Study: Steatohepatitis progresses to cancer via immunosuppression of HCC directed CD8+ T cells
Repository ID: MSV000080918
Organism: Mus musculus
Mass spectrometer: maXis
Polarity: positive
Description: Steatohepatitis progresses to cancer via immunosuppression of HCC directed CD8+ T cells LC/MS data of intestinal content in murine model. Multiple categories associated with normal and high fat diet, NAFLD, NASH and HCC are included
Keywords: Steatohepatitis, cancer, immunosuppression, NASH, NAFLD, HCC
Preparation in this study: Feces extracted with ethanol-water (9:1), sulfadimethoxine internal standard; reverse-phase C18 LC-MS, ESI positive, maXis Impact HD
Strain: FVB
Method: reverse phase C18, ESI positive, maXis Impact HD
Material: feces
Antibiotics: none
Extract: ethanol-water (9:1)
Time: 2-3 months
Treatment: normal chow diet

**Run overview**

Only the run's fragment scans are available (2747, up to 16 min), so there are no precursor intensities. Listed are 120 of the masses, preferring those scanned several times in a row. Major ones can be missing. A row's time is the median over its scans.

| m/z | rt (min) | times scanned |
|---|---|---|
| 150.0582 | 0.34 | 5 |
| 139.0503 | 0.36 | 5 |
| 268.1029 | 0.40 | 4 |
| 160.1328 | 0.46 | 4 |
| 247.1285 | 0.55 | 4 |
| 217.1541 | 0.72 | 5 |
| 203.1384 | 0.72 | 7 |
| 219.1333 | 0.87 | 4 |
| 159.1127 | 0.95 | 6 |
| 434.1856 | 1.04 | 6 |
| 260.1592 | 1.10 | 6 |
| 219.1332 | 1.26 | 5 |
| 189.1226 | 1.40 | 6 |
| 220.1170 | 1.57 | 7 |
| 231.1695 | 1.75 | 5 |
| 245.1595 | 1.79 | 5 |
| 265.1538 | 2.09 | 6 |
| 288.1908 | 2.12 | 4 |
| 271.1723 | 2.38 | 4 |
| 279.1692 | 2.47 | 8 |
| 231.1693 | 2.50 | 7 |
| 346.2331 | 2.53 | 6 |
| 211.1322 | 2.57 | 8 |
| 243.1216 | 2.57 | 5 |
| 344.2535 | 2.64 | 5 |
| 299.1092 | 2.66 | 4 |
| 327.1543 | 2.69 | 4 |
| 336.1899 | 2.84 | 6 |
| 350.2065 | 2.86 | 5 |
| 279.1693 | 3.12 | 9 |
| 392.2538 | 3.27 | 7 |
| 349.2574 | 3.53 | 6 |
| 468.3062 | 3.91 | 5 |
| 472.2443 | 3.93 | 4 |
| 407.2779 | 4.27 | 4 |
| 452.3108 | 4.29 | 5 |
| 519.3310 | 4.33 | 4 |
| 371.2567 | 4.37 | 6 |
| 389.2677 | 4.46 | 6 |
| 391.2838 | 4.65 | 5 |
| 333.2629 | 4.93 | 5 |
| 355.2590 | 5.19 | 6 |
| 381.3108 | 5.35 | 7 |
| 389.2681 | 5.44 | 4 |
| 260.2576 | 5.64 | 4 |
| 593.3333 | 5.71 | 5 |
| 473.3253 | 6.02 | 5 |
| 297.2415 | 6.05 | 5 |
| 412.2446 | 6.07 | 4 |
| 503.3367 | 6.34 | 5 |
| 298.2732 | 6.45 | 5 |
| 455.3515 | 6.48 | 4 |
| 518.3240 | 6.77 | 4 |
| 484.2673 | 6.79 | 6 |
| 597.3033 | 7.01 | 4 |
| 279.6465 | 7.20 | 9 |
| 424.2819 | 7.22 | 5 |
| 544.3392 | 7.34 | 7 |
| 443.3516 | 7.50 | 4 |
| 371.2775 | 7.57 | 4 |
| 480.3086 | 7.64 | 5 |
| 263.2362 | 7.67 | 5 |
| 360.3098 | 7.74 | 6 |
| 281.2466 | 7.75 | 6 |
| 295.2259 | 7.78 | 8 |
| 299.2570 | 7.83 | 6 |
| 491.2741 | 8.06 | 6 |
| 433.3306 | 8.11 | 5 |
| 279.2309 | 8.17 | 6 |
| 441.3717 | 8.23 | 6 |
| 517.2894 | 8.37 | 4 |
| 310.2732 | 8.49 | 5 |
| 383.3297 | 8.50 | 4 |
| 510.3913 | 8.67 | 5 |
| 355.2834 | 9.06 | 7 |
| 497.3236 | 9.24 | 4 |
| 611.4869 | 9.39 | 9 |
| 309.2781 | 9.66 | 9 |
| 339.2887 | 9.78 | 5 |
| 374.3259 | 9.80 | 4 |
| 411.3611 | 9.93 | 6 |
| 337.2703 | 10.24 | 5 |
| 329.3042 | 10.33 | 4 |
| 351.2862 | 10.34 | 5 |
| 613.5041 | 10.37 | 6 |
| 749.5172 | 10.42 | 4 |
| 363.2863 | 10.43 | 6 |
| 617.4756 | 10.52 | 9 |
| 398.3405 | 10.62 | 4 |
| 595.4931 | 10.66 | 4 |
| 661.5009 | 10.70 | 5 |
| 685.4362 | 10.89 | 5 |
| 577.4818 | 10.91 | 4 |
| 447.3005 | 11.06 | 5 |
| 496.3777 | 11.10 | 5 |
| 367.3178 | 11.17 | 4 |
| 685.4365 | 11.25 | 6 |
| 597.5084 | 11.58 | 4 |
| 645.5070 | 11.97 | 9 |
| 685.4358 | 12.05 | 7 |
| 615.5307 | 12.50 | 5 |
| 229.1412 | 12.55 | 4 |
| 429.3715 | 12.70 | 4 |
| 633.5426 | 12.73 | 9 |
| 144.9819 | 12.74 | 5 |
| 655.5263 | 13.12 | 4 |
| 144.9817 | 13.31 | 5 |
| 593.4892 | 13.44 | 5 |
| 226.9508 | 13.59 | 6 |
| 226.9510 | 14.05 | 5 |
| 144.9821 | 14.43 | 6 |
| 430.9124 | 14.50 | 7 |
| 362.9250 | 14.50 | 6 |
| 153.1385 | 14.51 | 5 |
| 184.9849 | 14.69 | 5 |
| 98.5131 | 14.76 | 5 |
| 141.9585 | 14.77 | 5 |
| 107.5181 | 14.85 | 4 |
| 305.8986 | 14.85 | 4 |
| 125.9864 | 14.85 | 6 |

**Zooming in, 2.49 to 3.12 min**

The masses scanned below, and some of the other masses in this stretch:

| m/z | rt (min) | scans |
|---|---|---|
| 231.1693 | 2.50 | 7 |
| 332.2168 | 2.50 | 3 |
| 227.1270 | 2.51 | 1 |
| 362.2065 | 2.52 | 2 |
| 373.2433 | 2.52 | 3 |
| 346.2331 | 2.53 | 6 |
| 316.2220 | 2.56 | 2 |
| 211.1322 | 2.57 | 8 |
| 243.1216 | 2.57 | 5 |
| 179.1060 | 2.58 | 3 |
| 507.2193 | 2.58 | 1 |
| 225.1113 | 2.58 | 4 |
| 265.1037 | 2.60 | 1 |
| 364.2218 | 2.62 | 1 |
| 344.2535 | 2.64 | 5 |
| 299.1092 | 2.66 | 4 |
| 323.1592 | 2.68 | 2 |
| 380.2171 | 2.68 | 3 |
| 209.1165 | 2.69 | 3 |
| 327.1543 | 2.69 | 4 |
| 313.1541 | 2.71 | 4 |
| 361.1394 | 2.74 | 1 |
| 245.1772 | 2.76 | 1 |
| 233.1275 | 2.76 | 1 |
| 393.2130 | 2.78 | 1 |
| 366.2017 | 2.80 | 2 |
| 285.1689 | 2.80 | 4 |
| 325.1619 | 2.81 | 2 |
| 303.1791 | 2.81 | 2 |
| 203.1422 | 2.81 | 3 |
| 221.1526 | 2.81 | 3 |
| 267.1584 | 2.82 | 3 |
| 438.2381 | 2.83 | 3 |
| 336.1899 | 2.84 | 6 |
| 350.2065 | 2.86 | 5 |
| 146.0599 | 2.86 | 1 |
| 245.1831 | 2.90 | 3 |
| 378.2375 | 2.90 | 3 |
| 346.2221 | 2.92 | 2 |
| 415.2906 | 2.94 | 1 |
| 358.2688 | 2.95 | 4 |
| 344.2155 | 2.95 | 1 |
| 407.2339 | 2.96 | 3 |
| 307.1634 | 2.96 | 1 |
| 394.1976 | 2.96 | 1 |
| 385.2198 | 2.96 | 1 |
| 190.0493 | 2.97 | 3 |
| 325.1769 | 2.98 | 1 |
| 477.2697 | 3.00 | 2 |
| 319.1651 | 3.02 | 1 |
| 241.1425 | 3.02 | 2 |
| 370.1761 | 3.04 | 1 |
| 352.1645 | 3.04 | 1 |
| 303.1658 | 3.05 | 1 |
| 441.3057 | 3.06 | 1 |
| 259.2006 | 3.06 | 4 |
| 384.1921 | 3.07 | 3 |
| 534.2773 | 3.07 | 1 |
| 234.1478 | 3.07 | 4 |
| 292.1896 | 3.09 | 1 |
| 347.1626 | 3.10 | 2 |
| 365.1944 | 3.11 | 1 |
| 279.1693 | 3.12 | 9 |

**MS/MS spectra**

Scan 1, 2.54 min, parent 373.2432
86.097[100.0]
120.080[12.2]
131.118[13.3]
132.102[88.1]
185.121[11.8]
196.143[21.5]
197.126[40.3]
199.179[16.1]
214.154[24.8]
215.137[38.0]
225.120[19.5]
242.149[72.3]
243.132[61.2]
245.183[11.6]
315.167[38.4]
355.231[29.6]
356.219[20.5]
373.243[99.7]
C17H33N4O5+; most likely C17H32N4O5 as [M+H]+. No structure assigned.
Fragment ions: 373.243 C17H33N4O5+ precursor | 356.219 C17H30N3O5+ (loss of NH3) | 315.167 C13H23N4O5+ (loss of C4H10) | 242.149 C11H20N3O3+ | 225.120 C6H17N4O5+ | 132.102 C6H14NO2+ | 131.118 C6H15N2O+ | 120.080 C8H10N+ | 86.097 C5H12N+

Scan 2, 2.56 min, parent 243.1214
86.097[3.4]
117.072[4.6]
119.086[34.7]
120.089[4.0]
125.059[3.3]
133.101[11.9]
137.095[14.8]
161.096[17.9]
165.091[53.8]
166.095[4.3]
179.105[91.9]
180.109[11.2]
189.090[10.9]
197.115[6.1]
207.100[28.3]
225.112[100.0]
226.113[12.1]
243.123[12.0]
C12H19O5+; most likely C12H18O5 as [M+H]+. No structure assigned.
Fragment ions: 243.123 C12H19O5+ precursor | 225.112 C12H17O4+ (loss of H2O) | 189.090 C12H13O2+ (loss of 3 H2O) | 165.091 C10H13O2+ (loss of C2H6O3) | 161.096 C11H13O+ | 137.095 C9H13O+ | 133.101 C10H13+ | 119.086 C9H11+
Chance of each structure for C12H18O5 [M+H]+: O=C(O)CCC12CCCCC1(O)OC(=O)CC2 0.10 | O=C(O)CCC1(CCC(=O)O)CCCCC1=O 0.09 | O=C(O)CCCCC1C(=O)CCC1CC(=O)O (in silico) 0.07 | CC1CCC(CC(=O)O)C(CCC(=O)O)C1=O 0.05 | 3-[3-(2-carboxyethyl)-2-oxocyclohexyl]propanoic acid, O=C(O)CCC1CCCC(CCC(=O)O)C1=O 0.04 | not listed 0.65

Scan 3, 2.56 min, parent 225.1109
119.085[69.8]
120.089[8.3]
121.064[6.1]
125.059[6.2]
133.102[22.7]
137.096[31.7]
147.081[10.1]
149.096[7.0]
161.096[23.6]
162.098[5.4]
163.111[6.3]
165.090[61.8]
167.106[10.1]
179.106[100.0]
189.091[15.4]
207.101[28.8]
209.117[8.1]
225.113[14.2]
Elutes with scan 2, and the two masses fit one molecule, C12H18O5, as [M+H]+ there and [M+H-H2O]+ here. So this ion is probably C12H17O4+.
Fragment ions: 225.113 C12H17O4+ precursor | 207.101 C12H15O3+ (loss of H2O) | 189.091 C12H13O2+ (loss of 2 H2O) | 179.106 C11H15O2+ (loss of CH2O2) | 167.106 C10H15O2+ (loss of C2H2O2) | 165.090 C10H13O2+ (loss of C2H4O2) | 163.111 C11H15O+ (loss of CH2O3) | 161.096 C11H13O+ (loss of CH2O2 + H2O) | 149.096 C10H13O+ (loss of C2H4O3) | 147.081 C10H11O+ (loss of C2H6O3) | 137.096 C9H13O+ (loss of C3H4O3) | 133.102 C10H13+ (loss of C2H4O4) | 125.059 C7H9O2+ | 121.064 C8H9O+ | 119.085 C9H11+

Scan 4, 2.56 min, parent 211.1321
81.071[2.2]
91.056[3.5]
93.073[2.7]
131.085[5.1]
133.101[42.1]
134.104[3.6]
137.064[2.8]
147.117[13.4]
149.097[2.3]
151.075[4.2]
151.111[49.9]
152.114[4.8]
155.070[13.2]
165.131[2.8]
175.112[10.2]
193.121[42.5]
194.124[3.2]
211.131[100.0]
Neutral formula C12H18O3 ([M+H]+); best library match Jasmonic acid, SMILES C(=O)(O)CC1CCC(=O)C1CC=CCC.
Fragment ions: 211.131 C12H19O3+ precursor | 175.112 C12H15O+ (loss of 2 H2O) | 155.070 C8H11O3+ (loss of C4H8) | 151.111 C10H15O+ (loss of C2H4O2) | 151.075 C9H11O2+ (loss of C3H8O) | 147.117 C11H15+ (loss of CH2O2 + H2O) | 133.101 C10H13+ (loss of C2H6O3) | 131.085 C10H11+

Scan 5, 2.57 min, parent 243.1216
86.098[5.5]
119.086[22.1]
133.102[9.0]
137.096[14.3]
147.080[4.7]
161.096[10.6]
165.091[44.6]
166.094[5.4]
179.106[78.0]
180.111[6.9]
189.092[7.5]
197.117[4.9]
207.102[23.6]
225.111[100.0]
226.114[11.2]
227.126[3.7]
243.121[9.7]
C12H19O5+; most likely C12H18O5 as [M+H]+. No structure assigned.
Fragment ions: 243.121 C12H19O5+ precursor | 225.111 C12H17O4+ (loss of H2O) | 207.102 C12H15O3+ (loss of 2 H2O) | 197.117 C11H17O3+ (loss of CH2O2) | 189.092 C12H13O2+ (loss of 3 H2O) | 179.106 C11H15O2+ (loss of CH2O2 + H2O) | 165.091 C10H13O2+ (loss of C2H6O3) | 161.096 C11H13O+ | 147.080 C10H11O+ | 137.096 C9H13O+ | 133.102 C10H13+ | 119.086 C9H11+
Chance of each structure for C12H18O5 [M+H]+: O=C(O)CCC12CCCCC1(O)OC(=O)CC2 0.10 | O=C(O)CCC1(CCC(=O)O)CCCCC1=O 0.09 | O=C(O)CCCCC1C(=O)CCC1CC(=O)O (in silico) 0.07 | CC1CCC(CC(=O)O)C(CCC(=O)O)C1=O 0.05 | 3-[3-(2-carboxyethyl)-2-oxocyclohexyl]propanoic acid, O=C(O)CCC1CCCC(CCC(=O)O)C1=O 0.04 | not listed 0.65

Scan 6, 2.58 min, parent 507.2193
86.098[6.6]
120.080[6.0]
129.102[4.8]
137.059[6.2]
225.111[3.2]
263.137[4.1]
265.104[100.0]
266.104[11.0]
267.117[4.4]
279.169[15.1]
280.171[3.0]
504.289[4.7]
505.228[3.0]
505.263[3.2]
Comes out with scan 2, and together they fit one molecule, C12H18O5, as [M+H]+ there and [2M+Na]+ here. The ion is then C24H36NaO10+.
Fragment ions: 267.117 C21H15+ | 265.104 C12H18NaO5+ | 137.059 C8H9O2+

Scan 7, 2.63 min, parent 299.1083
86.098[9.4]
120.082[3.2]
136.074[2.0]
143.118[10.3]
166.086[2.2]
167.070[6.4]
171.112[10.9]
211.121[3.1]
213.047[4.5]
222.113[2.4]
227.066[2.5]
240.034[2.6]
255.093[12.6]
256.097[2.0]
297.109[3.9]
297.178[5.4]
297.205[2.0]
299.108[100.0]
Precursor loses C3H9N to 240.034. By mass alone: 143.118 C7H15N2O+.

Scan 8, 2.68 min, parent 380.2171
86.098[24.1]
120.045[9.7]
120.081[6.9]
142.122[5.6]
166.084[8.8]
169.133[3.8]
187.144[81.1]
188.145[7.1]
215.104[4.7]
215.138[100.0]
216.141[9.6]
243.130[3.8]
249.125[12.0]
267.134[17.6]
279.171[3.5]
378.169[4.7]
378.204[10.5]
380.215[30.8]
C19H30N3O5+; most likely C19H29N3O5 as [M+H]+. No structure assigned. Class: Polypeptides.
Fragment ions: 380.215 C19H30N3O5+ precursor | 267.134 C13H19N2O4+ | 249.125 C16H15N3+• | 215.138 C10H19N2O3+ | 215.104 C9H15N2O4+ | 187.144 C9H19N2O2+ | 142.122 C8H16NO+ | 120.081 C8H10N+ | 120.045 C7H6NO+

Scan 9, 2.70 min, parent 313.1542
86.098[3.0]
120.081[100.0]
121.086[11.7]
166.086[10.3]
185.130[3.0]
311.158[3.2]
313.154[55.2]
Phe-Phe, NC(Cc1ccccc1)C(=O)NC(Cc1ccccc1)C(=O)O or a close isomer (C18H20N2O3, [M+H]+). Class: Carboxylic acids and derivatives.
Fragment ions: 313.154 C18H21N2O3+ precursor | 166.086 C9H12NO2+ | 120.081 C8H10N+

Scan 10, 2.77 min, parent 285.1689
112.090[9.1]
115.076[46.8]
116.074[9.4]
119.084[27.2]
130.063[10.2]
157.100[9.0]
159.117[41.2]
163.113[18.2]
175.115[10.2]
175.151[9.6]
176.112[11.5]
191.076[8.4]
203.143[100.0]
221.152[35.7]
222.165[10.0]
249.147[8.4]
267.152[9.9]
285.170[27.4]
The ion is C15H25O5+. Class: Prenol lipids.
Fragment ions: 285.170 C15H25O5+ precursor | 249.147 C15H21O3+ (loss of 2 H2O) | 203.143 C14H19O+ | 163.113 C11H15O+ | 159.117 C12H15+ | 115.076 C6H11O2+

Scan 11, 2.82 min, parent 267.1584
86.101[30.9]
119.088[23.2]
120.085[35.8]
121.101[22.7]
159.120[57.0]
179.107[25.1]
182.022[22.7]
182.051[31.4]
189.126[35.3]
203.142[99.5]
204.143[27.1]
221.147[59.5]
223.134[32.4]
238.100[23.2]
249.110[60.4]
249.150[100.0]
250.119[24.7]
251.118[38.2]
The ion is C15H23O4+. Much of the strong signal is not assigned to this ion.

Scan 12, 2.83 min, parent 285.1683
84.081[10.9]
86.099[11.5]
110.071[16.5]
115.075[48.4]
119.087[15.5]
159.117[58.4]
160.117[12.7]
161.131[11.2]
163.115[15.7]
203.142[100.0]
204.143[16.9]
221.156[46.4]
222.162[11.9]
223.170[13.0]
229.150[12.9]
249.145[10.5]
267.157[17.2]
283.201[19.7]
By mass alone: 159.117 C12H15+, 110.071 C5H8N3+, 84.081 C5H10N+. Commonly read as 110.071 (histidine immonium), though other structures fit.

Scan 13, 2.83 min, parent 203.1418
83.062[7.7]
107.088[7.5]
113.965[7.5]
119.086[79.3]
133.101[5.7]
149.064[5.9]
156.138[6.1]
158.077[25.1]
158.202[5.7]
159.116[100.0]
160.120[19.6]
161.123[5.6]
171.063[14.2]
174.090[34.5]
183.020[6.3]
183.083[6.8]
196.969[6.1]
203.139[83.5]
By mass alone: 159.116 C12H15+, 133.101 C10H13+, 119.086 C9H11+.

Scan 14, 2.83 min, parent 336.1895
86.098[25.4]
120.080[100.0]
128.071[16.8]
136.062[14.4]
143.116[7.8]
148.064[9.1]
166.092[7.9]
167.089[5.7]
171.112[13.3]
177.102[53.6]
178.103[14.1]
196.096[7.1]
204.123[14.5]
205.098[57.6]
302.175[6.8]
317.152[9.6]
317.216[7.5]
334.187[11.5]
Tentatively Gly-Leu-Phe, CC(C)CC(NC(=O)CN)C(=O)NC(Cc1ccccc1)C(=O)O or a related isomer (C17H25N3O4, [M+H]+).
Fragment ions: 205.098 C11H13N2O2+ | 204.123 C9H18NO4+ | 177.102 C10H13N2O+ | 171.112 C8H15N2O2+ | 136.062 C7H8N2O+• | 128.071 C6H10NO2+ | 120.080 C8H10N+

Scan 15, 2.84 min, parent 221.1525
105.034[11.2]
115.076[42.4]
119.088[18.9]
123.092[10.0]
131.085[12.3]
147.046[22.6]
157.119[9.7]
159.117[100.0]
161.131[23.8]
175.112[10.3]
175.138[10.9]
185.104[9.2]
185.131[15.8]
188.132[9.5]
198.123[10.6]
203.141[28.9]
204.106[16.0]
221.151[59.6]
Precursor loses H2O to 203.141, 2 H2O to 185.131, C2H6O to 175.112, C2H4O2 to 161.131. By mass alone: 159.117 C12H15+, 131.085 C10H11+.

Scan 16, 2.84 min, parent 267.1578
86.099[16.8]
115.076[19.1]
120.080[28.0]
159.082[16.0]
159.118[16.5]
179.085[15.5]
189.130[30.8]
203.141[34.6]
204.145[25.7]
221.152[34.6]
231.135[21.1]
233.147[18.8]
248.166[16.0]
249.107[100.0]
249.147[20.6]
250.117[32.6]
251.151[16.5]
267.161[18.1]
Precursor loses H2O to 249.147, CH2O2 to 221.152, CH2O2 + H2O to 203.141. By mass alone: 115.076 C6H11O2+.

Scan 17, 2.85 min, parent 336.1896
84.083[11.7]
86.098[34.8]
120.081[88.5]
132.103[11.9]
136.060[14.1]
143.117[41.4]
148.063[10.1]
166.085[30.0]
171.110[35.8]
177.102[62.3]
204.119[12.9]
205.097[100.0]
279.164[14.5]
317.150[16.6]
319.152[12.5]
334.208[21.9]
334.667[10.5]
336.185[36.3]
Tentatively Gly-Leu-Phe, CC(C)CC(NC(=O)CN)C(=O)NC(Cc1ccccc1)C(=O)O or a related isomer (C17H25N3O4, [M+H]+). A better scan would help confirm this.
Fragment ions: 205.097 C11H13N2O2+ | 177.102 C10H13N2O+ | 148.063 C8H8N2O+• | 143.117 C7H15N2O+ | 136.060 C4H10NO4+ | 132.103 C6H14NO2+ | 120.081 C8H10N+

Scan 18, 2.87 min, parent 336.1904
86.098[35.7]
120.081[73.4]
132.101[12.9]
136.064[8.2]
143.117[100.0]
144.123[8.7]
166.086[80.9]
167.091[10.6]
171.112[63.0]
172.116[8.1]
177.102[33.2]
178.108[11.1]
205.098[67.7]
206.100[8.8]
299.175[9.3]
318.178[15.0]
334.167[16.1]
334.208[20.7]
Tentatively Gly-Leu-Phe, CC(C)CC(NC(=O)CN)C(=O)NC(Cc1ccccc1)C(=O)O or a related isomer (C17H25N3O4, [M+H]+). A better scan would help confirm this.
Fragment ions: 205.098 C11H13N2O2+ | 177.102 C10H13N2O+ | 166.086 C9H12NO2+ | 143.117 C7H15N2O+ | 132.101 C6H14NO2+ | 120.081 C8H10N+

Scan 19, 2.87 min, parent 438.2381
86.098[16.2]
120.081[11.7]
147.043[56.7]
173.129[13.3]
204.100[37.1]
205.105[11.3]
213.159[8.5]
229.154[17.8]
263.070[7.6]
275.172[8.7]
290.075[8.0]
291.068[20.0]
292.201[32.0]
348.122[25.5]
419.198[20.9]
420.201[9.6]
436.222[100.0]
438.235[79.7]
By mass alone: 173.129 C8H17N2O2+, 120.081 C8H10N+.

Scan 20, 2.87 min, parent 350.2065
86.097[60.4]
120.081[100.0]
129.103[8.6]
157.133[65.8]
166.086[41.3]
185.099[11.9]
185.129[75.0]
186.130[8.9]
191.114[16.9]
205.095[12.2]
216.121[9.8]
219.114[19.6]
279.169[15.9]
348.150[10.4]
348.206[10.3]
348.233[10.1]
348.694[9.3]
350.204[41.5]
C18H28N3O4+; most likely C18H27N3O4 as [M+H]+. No structure assigned. A better scan would help confirm this.
Fragment ions: 350.204 C18H28N3O4+ precursor | 279.169 C15H23N2O3+ (loss of C3H5NO) | 219.114 C12H15N2O2+ | 185.129 C9H17N2O2+ | 166.086 C9H12NO2+ | 157.133 C8H17N2O+ | 129.103 C6H13N2O+ | 120.081 C8H10N+ | 86.097 C5H12N+
Chance of each structure for C18H27N3O4 [M+H]+: Ala-Phe-Leu, CC(C)CC(NC(=O)C(Cc1ccccc1)NC(=O)C(C)N)C(=O)O 0.14 | Ala-Leu-Phe, CC(C)CC(NC(=O)C(C)N)C(=O)NC(Cc1ccccc1)C(=O)O 0.13 | Ala-Phe-Ile, CCC(C)C(NC(=O)C(Cc1ccccc1)NC(=O)C(C)N)C(=O)O 0.08 | Ala-Ile-Phe, CCC(C)C(NC(=O)C(C)N)C(=O)NC(Cc1ccccc1)C(=O)O 0.06 | Leu-Ala-Phe, CC(C)CC(N)C(=O)NC(C)C(=O)NC(Cc1ccccc1)C(=O)O 0.05 | not listed 0.54

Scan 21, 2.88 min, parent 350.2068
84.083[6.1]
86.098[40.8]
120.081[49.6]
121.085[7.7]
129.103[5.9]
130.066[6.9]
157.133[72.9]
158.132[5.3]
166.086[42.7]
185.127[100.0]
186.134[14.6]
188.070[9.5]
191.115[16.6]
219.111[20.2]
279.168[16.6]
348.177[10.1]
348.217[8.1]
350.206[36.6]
The ion is C18H28N3O4+. A better scan would help confirm this.

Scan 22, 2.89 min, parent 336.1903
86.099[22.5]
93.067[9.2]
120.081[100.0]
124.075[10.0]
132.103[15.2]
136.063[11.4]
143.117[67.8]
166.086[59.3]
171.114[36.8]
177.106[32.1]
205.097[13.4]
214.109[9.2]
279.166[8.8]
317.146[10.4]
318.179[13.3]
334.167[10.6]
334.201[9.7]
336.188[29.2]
C17H26N3O4+; most likely C17H25N3O4 as [M+H]+. No structure assigned.
Fragment ions: 336.188 C17H26N3O4+ precursor | 205.097 C11H13N2O2+ | 166.086 C9H12NO2+ | 143.117 C7H15N2O+ | 136.063 C7H8N2O+• | 124.075 C7H10NO+ | 120.081 C8H10N+
Chance of each structure for C17H25N3O4 [M+H]+: Gly-Leu-Phe, CC(C)CC(NC(=O)CN)C(=O)NC(Cc1ccccc1)C(=O)O 0.21 | Leu-Gly-Phe, CC(C)CC(N)C(=O)NCC(=O)NC(Cc1ccccc1)C(=O)O 0.11 | Ile-Gly-Phe, CCC(C)C(N)C(=O)NCC(=O)NC(Cc1ccccc1)C(=O)O 0.06 | Phe-Gly-Leu, CC(C)CC(NC(=O)CNC(=O)C(N)Cc1ccccc1)C(=O)O 0.05 | not listed 0.57

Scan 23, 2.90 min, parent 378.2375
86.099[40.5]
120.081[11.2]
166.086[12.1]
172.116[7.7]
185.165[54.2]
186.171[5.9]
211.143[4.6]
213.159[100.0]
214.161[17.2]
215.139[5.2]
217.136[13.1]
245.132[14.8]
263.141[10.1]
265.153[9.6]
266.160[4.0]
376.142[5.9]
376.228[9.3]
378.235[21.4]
Tentative composition C20H32N3O4+. A better scan would help confirm this.

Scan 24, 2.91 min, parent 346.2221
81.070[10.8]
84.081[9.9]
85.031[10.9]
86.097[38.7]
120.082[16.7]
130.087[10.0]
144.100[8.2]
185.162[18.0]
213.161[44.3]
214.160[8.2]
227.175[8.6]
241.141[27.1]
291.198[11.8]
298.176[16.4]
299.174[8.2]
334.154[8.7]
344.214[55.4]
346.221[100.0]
Tentative composition C17H32NO6+. This spectrum alone may not be enough to confirm it.

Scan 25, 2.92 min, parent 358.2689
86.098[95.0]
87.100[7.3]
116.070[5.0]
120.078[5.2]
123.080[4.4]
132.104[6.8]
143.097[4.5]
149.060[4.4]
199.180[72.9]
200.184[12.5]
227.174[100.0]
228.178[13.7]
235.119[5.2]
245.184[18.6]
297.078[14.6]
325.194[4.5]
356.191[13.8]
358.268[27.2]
C18H36N3O4+; most likely C18H35N3O4 as [M+H]+. No structure assigned. A better scan would help confirm this.
Fragment ions: 358.268 C18H36N3O4+ precursor | 227.174 C12H23N2O2+ | 199.180 C11H23N2O+ | 149.060 C9H9O2+ | 123.080 C8H11O+ | 116.070 C5H10NO2+
Chance of each structure for C18H35N3O4 [M+H]+: Leu-leu-leu, CC(C)CC(N)C(=O)NC(CC(C)C)C(=O)NC(CC(C)C)C(=O)O 0.06 | Ile-Ile-Ile, CCC(C)C(N)C(=O)NC(C(=O)NC(C(=O)O)C(C)CC)C(C)CC 0.04 | not listed 0.90

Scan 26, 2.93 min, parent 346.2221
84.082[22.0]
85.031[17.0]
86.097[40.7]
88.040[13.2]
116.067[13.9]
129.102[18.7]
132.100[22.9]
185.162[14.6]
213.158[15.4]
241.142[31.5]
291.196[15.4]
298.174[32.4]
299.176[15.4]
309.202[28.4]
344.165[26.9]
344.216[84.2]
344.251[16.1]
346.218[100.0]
By mass alone: 129.102 C6H13N2O+, 88.040 C3H6NO2+.

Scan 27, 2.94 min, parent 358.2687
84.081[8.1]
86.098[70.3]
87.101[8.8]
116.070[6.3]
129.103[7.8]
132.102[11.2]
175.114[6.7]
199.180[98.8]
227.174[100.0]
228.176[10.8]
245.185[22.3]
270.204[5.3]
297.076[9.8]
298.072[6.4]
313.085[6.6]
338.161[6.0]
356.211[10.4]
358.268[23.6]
C18H36N3O4+; most likely C18H35N3O4 as [M+H]+. No structure assigned. A better scan would help confirm this.
Fragment ions: 358.268 C18H36N3O4+ precursor | 227.174 C12H23N2O2+ | 199.180 C11H23N2O+ | 132.102 C6H14NO2+ | 116.070 C5H10NO2+ | 84.081 C5H10N+

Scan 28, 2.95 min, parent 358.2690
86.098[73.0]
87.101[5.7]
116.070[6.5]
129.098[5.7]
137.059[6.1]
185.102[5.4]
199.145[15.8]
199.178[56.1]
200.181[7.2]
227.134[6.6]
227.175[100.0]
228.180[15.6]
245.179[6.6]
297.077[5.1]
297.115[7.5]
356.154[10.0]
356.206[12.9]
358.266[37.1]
The ion is C18H36N3O4+. A better scan would help confirm this.

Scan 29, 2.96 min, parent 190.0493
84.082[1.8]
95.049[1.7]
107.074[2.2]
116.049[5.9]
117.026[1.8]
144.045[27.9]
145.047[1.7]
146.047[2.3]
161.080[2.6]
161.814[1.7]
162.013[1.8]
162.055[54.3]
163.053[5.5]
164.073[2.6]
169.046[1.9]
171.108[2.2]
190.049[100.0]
C10H8NO3+; most likely C10H7NO3 as [M+H]+. No structure assigned. A better scan would help confirm this.
Fragment ions: 190.049 C10H8NO3+ precursor | 162.055 C9H8NO2+ (loss of CO) | 144.045 C9H6NO+ (loss of CH2O2) | 116.049 C8H6N+ (loss of C2H2O3)
Chance of each structure for C10H7NO3 [M+H]+: Kynurenic acid, O=C(O)c1cc(=O)c2ccccc2[nH]1 0.28 | 8-hydroxy-2-quinolinecarboxylic acid, O=C(O)c1ccc2cccc(O)c2n1 0.08 | not listed 0.64

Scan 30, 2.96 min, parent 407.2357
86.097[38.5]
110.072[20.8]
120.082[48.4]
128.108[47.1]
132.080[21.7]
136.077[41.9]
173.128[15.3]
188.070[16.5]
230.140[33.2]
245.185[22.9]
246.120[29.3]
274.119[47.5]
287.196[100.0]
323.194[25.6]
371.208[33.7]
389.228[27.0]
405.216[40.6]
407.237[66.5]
Precursor loses C6H10O5 to 245.185. By mass alone: 132.080 C9H10N+, 128.108 C7H14NO+.

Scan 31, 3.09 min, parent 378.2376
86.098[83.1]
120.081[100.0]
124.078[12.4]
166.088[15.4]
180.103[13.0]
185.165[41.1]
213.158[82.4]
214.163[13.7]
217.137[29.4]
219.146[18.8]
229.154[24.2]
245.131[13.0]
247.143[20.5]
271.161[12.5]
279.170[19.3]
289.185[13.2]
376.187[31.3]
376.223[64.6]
The ion is C20H32N3O4+. A better scan would help confirm this.

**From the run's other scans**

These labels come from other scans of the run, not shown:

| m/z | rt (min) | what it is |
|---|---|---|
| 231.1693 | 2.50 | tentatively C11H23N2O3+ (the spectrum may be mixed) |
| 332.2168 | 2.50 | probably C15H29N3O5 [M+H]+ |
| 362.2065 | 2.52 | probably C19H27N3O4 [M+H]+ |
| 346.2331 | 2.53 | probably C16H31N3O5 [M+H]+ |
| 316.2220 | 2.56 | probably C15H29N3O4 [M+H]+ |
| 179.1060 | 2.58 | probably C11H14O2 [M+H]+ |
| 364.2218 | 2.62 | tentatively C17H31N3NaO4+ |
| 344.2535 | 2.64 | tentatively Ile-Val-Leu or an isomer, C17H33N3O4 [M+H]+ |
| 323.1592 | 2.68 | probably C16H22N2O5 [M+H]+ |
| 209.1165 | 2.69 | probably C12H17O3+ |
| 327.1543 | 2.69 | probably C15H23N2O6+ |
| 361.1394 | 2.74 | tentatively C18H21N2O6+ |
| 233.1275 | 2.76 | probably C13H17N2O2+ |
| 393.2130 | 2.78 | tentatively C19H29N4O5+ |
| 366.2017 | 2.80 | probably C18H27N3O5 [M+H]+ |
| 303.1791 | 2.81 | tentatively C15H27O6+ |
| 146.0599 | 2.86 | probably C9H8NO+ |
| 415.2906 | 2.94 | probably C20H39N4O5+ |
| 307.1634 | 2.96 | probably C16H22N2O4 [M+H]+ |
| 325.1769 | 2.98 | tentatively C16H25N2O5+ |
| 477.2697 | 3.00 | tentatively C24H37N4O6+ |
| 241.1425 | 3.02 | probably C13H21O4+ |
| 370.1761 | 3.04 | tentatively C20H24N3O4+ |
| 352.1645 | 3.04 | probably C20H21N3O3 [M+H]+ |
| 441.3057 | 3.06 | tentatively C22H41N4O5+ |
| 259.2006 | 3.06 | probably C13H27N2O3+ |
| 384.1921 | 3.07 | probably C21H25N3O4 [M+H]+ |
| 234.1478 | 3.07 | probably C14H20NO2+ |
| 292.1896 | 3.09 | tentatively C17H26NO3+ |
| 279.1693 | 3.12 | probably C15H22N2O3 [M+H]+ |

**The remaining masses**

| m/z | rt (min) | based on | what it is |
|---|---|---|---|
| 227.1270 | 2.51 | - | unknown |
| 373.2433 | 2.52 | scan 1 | probably C17H32N4O5 [M+H]+ |
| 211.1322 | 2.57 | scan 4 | putatively Jasmonic acid, C12H18O3 [M+H]+ |
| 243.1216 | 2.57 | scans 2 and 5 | probably C12H18O5 [M+H]+ |
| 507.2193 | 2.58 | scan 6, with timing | probably [2M+Na]+ of the molecule that gives 243.1216 (C12H18O5) |
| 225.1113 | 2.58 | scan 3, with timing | probably [M+H-H2O]+ of the molecule that gives 243.1216 (C12H18O5) |
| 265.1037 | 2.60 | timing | probably [M+Na]+ of the molecule that gives 243.1216 (C12H18O5) |
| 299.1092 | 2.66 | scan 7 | unknown |
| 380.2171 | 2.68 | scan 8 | probably C19H29N3O5 [M+H]+ |
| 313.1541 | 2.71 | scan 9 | Phe-Phe or an isomer, C18H20N2O3 [M+H]+ |
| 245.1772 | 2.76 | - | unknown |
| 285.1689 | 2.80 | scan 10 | C15H25O5+ |
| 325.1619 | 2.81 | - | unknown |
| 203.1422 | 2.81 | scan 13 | unknown |
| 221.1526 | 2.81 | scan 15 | unknown |
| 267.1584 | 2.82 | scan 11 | probably C15H23O4+ (the spectrum may be mixed) |
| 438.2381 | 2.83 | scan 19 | unknown |
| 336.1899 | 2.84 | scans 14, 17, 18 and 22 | tentatively Gly-Leu-Phe or an isomer, C17H25N3O4 [M+H]+ |
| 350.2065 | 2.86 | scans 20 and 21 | probably C18H27N3O4 [M+H]+ |
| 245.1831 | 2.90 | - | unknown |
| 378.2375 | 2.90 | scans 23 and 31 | tentatively C20H32N3O4+ |
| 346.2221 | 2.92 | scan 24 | tentatively C17H32NO6+ |
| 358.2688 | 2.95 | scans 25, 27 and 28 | probably C18H35N3O4 [M+H]+ |
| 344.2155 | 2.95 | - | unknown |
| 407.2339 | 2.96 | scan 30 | unknown |
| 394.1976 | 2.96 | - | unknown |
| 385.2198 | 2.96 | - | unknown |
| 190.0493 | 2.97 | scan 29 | probably C10H7NO3 [M+H]+ |
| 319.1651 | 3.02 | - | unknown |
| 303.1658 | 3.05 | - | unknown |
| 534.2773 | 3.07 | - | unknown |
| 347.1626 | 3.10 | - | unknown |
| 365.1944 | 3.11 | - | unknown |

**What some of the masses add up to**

- At 2.57 min, 4 masses probably come from one molecule, C12H18O5: 243.1216 [M+H]+, 265.1037 [M+Na]+, 225.1113 [M+H-H2O]+ and 507.2193 [2M+Na]+.